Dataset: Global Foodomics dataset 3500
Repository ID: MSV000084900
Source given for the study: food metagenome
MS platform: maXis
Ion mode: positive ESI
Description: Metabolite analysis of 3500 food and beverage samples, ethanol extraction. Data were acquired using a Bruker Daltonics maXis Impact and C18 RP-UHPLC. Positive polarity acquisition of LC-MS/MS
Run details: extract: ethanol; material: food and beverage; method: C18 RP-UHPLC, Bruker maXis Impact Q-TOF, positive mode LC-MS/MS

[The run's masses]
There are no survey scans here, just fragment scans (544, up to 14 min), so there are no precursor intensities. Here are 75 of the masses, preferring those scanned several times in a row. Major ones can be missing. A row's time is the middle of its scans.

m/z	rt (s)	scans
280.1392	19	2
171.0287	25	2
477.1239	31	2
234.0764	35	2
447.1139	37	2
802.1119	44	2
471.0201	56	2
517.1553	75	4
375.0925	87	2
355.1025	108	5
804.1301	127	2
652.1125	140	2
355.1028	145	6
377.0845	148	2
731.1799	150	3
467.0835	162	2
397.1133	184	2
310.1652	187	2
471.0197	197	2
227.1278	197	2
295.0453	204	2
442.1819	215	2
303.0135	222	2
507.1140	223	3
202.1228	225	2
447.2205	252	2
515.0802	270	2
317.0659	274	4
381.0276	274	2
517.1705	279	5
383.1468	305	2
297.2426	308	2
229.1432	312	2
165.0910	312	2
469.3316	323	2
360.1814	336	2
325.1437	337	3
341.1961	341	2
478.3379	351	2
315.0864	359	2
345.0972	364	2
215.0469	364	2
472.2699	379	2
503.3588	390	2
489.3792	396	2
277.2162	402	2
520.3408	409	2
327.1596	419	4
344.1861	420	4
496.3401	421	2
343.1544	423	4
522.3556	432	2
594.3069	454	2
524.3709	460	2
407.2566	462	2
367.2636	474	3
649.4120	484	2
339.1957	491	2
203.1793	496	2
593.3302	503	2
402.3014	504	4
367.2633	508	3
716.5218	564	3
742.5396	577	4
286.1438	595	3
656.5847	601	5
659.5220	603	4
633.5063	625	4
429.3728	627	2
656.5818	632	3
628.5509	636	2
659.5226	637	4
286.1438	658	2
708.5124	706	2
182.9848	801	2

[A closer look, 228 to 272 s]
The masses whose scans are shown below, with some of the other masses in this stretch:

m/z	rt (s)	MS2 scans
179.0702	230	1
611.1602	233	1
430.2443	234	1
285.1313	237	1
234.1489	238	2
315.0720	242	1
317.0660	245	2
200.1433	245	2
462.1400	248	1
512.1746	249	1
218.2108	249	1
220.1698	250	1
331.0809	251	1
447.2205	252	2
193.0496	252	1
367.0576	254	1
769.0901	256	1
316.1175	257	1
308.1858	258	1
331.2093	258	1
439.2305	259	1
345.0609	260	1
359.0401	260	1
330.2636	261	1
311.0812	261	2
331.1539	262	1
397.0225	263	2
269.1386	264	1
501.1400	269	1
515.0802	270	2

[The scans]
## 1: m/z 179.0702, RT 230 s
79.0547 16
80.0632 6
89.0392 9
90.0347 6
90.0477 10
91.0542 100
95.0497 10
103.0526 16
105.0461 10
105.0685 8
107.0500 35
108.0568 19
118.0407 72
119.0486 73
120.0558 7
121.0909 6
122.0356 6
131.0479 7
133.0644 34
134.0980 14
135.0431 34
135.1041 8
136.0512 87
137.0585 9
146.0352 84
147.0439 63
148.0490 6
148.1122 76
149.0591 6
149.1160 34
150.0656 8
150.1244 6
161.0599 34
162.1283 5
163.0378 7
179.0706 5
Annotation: Likely formula C10H10O3 ([M+H]+, ion C10H11O3+). (p = 0.92).
Peak formulas, by exact mass: 79.0547 C6H7+ loss of C4H4O3 | 89.0392 C7H5+ loss of C3H6O3 | 91.0542 C7H7+ loss of C3H4O3 | 95.0497 C6H7O+ loss of C4H4O2 | 107.0500 C7H7O+ loss of C3H4O2 | 108.0568 C7H8O+• | 118.0407 C8H6O+• | 119.0486 C8H7O+ loss of C2H4O2 | 133.0644 C9H9O+ loss of CH2O2 | 135.0431 C8H7O2+ loss of C2H4O | 136.0512 C8H8O2+• | 146.0352 C9H6O2+• | 147.0439 C9H7O2+ loss of CH4O | 149.0591 C9H9O2+ loss of CH2O | 161.0599 C10H9O2+ loss of H2O | 179.0706 C10H11O3+ (precursor)
Structure candidates for C10H10O3 [M+H]+, most likely first: Coniferyl aldehyde, COc1cc(C=CC=O)ccc1O (0.14) | 3-(3-hydroxy-4-methoxyphenyl)prop-2-enal, COc1ccc(C=CC=O)cc1O (0.14) | 3-(2-hydroxy-3-methoxyphenyl)prop-2-enal, COc1cccc(C=CC=O)c1O (0.05) | 3-(3-hydroxy-2-methoxyphenyl)prop-2-enal, COc1c(O)cccc1C=CC=O (0.04) | other (0.63)

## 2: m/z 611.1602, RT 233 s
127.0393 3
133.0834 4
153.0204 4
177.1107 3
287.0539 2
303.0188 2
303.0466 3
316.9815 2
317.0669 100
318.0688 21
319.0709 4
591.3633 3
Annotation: Ion formula C27H31O16+; adduct and structure open.

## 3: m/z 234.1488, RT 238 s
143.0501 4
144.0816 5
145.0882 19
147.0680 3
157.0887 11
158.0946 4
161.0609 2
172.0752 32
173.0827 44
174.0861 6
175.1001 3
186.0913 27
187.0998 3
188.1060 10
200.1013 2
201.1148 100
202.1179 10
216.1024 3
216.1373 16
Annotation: Ion formula C14H20NO2+; adduct and structure open. (p = 1.00). Class: Indoles and derivatives.
Peak formulas, by exact mass: 144.0816 C10H10N+ loss of C4H10O2 | 145.0882 C10H11N+• | 157.0887 C11H11N+• | 172.0752 C11H10NO+ | 173.0827 C11H11NO+• | 186.0913 C12H12NO+ | 188.1060 C12H14NO+ loss of C2H6O | 201.1148 C13H15NO+• | 216.1373 C14H18NO+ loss of H2O

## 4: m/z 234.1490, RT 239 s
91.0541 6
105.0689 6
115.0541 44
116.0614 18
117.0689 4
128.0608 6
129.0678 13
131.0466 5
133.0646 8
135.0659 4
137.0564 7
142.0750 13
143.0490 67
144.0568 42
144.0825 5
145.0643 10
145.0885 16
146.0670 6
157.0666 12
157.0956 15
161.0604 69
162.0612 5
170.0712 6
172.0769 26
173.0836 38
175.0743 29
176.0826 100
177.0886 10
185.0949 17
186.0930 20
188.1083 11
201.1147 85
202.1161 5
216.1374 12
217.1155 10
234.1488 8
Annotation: Ion formula C14H20NO2+; adduct and structure open. (p = 0.98).
Peak formulas, by exact mass: 91.0541 C7H7+ loss of C7H13NO2 | 105.0689 C8H9+ loss of C6H11NO2 | 115.0541 C9H7+ loss of C5H13NO2 | 116.0614 C9H8+• | 117.0689 C9H9+ loss of C5H11NO2 | 133.0646 C9H9O+ loss of C5H11NO | 144.0568 C10H8O+• | 145.0643 C10H9O+ loss of C4H11NO | 145.0885 C10H11N+• | 161.0604 C10H9O2+ loss of C4H11N | 173.0836 C11H11NO+• | 175.0743 C11H11O2+ loss of C3H9N | 176.0826 C11H12O2+• | 201.1147 C13H15NO+• | 216.1374 C14H18NO+ loss of H2O | 234.1488 C14H20NO2+ (precursor)

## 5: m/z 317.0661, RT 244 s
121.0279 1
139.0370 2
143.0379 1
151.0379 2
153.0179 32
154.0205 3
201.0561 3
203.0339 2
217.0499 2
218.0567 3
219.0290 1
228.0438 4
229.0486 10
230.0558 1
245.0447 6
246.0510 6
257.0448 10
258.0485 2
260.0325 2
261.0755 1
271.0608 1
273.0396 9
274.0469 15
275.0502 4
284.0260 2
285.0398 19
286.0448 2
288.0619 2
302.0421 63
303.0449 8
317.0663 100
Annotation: Ion formula C16H13O7+; adduct and structure open. (p = 1.00). Class: Flavonoids.
Peak formulas, by exact mass: 153.0179 C7H5O4+ loss of C9H8O3 | 229.0486 C13H9O4+ loss of C3H4O3 | 245.0447 C13H9O5+ loss of C3H4O2 | 257.0448 C14H9O5+ loss of C2H4O2 | 273.0396 C14H9O6+ loss of C2H4O | 274.0469 C14H10O6+• | 285.0398 C15H9O6+ loss of CH4O | 302.0421 C15H10O7+• | 317.0663 C16H13O7+ (precursor)

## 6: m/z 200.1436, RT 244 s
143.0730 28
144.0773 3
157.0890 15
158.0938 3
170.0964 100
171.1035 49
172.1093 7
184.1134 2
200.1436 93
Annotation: Likely formula C14H17N ([M+H]+, ion C14H18N+). (p = 0.98). Class: Quinolines and derivatives.
Peak formulas, by exact mass: 143.0730 C10H9N+• | 157.0890 C11H11N+• | 170.0964 C12H12N+ loss of C2H6 | 171.1035 C12H13N+• | 200.1436 C14H18N+ (precursor)

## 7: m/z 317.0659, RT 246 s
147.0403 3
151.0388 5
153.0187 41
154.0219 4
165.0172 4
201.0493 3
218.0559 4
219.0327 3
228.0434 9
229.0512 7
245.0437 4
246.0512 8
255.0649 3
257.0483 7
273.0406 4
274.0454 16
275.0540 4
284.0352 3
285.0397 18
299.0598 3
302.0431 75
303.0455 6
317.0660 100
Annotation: Ion formula C16H13O7+; adduct and structure open. May be an in-source fragment. (p = 0.94).
Peak formulas, by exact mass: 151.0388 C8H7O3+ loss of C8H6O4 | 153.0187 C7H5O4+ loss of C9H8O3 | 165.0172 C8H5O4+ loss of C8H8O3 | 245.0437 C13H9O5+ loss of C3H4O2 | 246.0512 C13H10O5+• | 275.0540 C14H11O6+ loss of C2H2O | 285.0397 C15H9O6+ loss of CH4O | 302.0431 C15H10O7+• | 317.0660 C16H13O7+ (precursor)

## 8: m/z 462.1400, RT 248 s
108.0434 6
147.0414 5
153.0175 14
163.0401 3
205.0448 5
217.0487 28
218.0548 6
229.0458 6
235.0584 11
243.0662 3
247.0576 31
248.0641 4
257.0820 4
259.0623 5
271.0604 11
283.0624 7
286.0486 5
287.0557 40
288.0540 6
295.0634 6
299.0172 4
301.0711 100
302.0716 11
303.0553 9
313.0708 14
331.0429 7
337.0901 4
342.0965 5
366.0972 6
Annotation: Ion formula C22H24NO10+; adduct and structure open. (p = 0.97).
Peak formulas, by exact mass: 108.0434 C6H6NO+ | 153.0175 C7H5O4+ | 217.0487 C12H9O4+ | 271.0604 C15H11O5+ loss of C7H13NO5 | 287.0557 C15H11O6+ loss of C7H13NO4 | 301.0711 C16H13O6+ loss of C6H11NO4 | 313.0708 C17H13O6+ loss of C5H11NO4 | 342.0965 C18H16NO6+ loss of C4H8O4 | 366.0972 C20H16NO6+

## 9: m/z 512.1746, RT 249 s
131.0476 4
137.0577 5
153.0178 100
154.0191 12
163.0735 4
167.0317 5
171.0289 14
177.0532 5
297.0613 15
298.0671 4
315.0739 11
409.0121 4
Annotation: Likely formula C23H26O12 ([M+NH4]+, ion C23H30NO12+). (p = 0.95). Class: Organooxygen compounds.
Peak formulas, by exact mass: 153.0178 C7H5O4+ | 171.0289 C7H7O5+ | 297.0613 C13H13O8+ | 315.0739 C16H13NO6+•
Structure candidates for C23H26O12 [M+NH4]+, most likely first: pimentol, C=CCc1cc(OC)c(O)c(OC2OC(COC(=O)c3cc(O)c(O)c(O)c3)C(O)C(O)C2O)c1 (0.12) | COC(=O)CCc1ccc(OC2OC(COC(=O)c3cc(O)c(O)c(O)c3)C(O)C(O)C2O)cc1 (0.05) | other (0.83)

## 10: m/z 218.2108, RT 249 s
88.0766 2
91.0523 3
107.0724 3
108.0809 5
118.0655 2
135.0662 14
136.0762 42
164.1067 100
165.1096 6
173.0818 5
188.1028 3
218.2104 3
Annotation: Formula: undetermined. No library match.

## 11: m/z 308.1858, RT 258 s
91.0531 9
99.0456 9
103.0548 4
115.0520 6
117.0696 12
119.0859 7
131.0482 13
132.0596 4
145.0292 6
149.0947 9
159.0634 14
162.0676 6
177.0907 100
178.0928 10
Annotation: Ion formula C17H26NO4+; adduct and structure open. (p = 0.97).
Peak formulas, by exact mass: 103.0548 C8H7+ | 117.0696 C9H9+ loss of C8H17NO4 | 119.0859 C9H11+ loss of C8H15NO4 | 131.0482 C9H7O+ loss of C8H19NO3 | 145.0292 C9H5O2+ | 177.0907 C11H13O2+ loss of C6H13NO2

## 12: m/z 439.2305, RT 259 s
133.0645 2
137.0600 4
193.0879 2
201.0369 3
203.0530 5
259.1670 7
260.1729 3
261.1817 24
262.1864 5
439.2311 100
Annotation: Likely formula C21H36O8 ([M+Na]+, ion C21H36NaO8+). (p = 0.96).
Peak formulas, by exact mass: 133.0645 C9H9O+ | 137.0600 C8H9O2+ | 201.0369 C6H10NaO6+ | 203.0530 C6H12NaO6+ | 259.1670 C15H24NaO2+ loss of C6H12O6 | 261.1817 C15H26NaO2+ loss of C6H10O6 | 439.2311 C21H36NaO8+ (precursor)

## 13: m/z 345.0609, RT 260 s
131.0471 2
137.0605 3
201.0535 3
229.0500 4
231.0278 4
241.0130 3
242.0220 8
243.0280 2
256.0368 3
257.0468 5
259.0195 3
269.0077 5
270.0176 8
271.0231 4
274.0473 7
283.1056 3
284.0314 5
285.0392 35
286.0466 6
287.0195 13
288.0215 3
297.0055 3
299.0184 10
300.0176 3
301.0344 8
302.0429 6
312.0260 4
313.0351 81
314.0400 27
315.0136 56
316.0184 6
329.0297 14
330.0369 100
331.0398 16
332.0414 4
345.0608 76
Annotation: Ion formula C17H13O8+; adduct and structure open. (p = 1.00). Class: Tannins.
Peak formulas, by exact mass: 285.0392 C15H9O6+ loss of C2H4O2 | 301.0344 C15H9O7+ loss of C2H4O | 313.0351 C16H9O7+ loss of CH4O | 329.0297 C16H9O8+ loss of CH4 | 330.0369 C16H10O8+• | 345.0608 C17H13O8+ (precursor)

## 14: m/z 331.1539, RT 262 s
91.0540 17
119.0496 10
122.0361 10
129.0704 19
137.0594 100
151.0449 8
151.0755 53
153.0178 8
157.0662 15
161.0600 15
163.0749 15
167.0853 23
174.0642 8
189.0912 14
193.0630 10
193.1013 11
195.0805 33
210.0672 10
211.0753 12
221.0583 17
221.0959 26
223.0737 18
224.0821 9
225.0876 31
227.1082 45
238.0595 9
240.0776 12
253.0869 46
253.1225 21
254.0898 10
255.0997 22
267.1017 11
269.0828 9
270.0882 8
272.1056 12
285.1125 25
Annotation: Likely formula C19H22O5 ([M+H]+, ion C19H23O5+). (p = 0.97).
Peak formulas, by exact mass: 91.0540 C7H7+ | 119.0496 C8H7O+ | 122.0361 C7H6O2+• | 129.0704 C10H9+ | 137.0594 C8H9O2+ loss of C11H14O3 | 151.0755 C9H11O2+ loss of C10H12O3 | 153.0178 C7H5O4+ loss of C12H18O | 161.0600 C10H9O2+ loss of C9H14O3 | 163.0749 C10H11O2+ loss of C9H12O3 | 167.0853 C13H11+ loss of C6H12O5 | 189.0912 C12H13O2+ loss of C7H10O3 | 193.1013 C15H13+ loss of C4H10O5 | 195.0805 C14H11O+ loss of C5H12O4 | 211.0753 C14H11O2+ loss of C5H12O3 | 221.0959 C16H13O+ | 240.0776 C15H12O3+• | 253.1225 C17H17O2+ loss of C2H6O3 | 267.1017 C17H15O3+ | 285.1125 C17H17O4+ loss of C2H6O

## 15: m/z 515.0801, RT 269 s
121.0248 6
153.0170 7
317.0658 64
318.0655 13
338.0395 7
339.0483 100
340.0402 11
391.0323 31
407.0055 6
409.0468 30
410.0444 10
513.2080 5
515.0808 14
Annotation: Likely formula C22H20O13 ([M+Na]+, ion C22H20NaO13+). (p = 0.92).
Peak formulas, by exact mass: 317.0658 C16H13O7+ loss of C6H7NaO6 | 339.0483 C16H12NaO7+ loss of C6H8O6 | 340.0402 C12H13NaO10+• | 410.0444 C15H15NaO12+• | 515.0808 C22H20NaO13+ (precursor)

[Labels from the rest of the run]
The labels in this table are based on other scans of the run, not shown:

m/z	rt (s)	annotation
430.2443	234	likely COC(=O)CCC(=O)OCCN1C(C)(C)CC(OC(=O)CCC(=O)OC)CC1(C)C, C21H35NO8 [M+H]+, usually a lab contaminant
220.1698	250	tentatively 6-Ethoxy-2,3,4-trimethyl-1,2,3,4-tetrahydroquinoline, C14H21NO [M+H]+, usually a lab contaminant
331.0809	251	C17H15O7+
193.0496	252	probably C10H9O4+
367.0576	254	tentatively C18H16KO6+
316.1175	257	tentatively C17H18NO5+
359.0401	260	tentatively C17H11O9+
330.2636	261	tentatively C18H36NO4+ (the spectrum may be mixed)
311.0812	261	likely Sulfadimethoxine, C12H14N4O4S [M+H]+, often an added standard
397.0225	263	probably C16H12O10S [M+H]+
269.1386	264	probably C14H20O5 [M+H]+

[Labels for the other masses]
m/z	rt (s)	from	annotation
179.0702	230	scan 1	probably C10H10O3 [M+H]+
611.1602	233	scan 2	probably C27H31O16+
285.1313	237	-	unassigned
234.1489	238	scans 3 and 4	C14H20NO2+
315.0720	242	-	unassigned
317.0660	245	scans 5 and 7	C16H13O7+
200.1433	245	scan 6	probably C14H17N [M+H]+
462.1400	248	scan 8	C22H24NO10+
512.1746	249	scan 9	probably C23H26O12 [M+NH4]+
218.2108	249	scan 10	unassigned
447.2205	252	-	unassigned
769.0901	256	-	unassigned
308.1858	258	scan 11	C17H26NO4+
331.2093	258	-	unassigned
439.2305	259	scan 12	probably C21H36O8 [M+Na]+
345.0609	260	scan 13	C17H13O8+
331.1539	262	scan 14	probably C19H22O5 [M+H]+
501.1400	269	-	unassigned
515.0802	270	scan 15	probably C22H20O13 [M+Na]+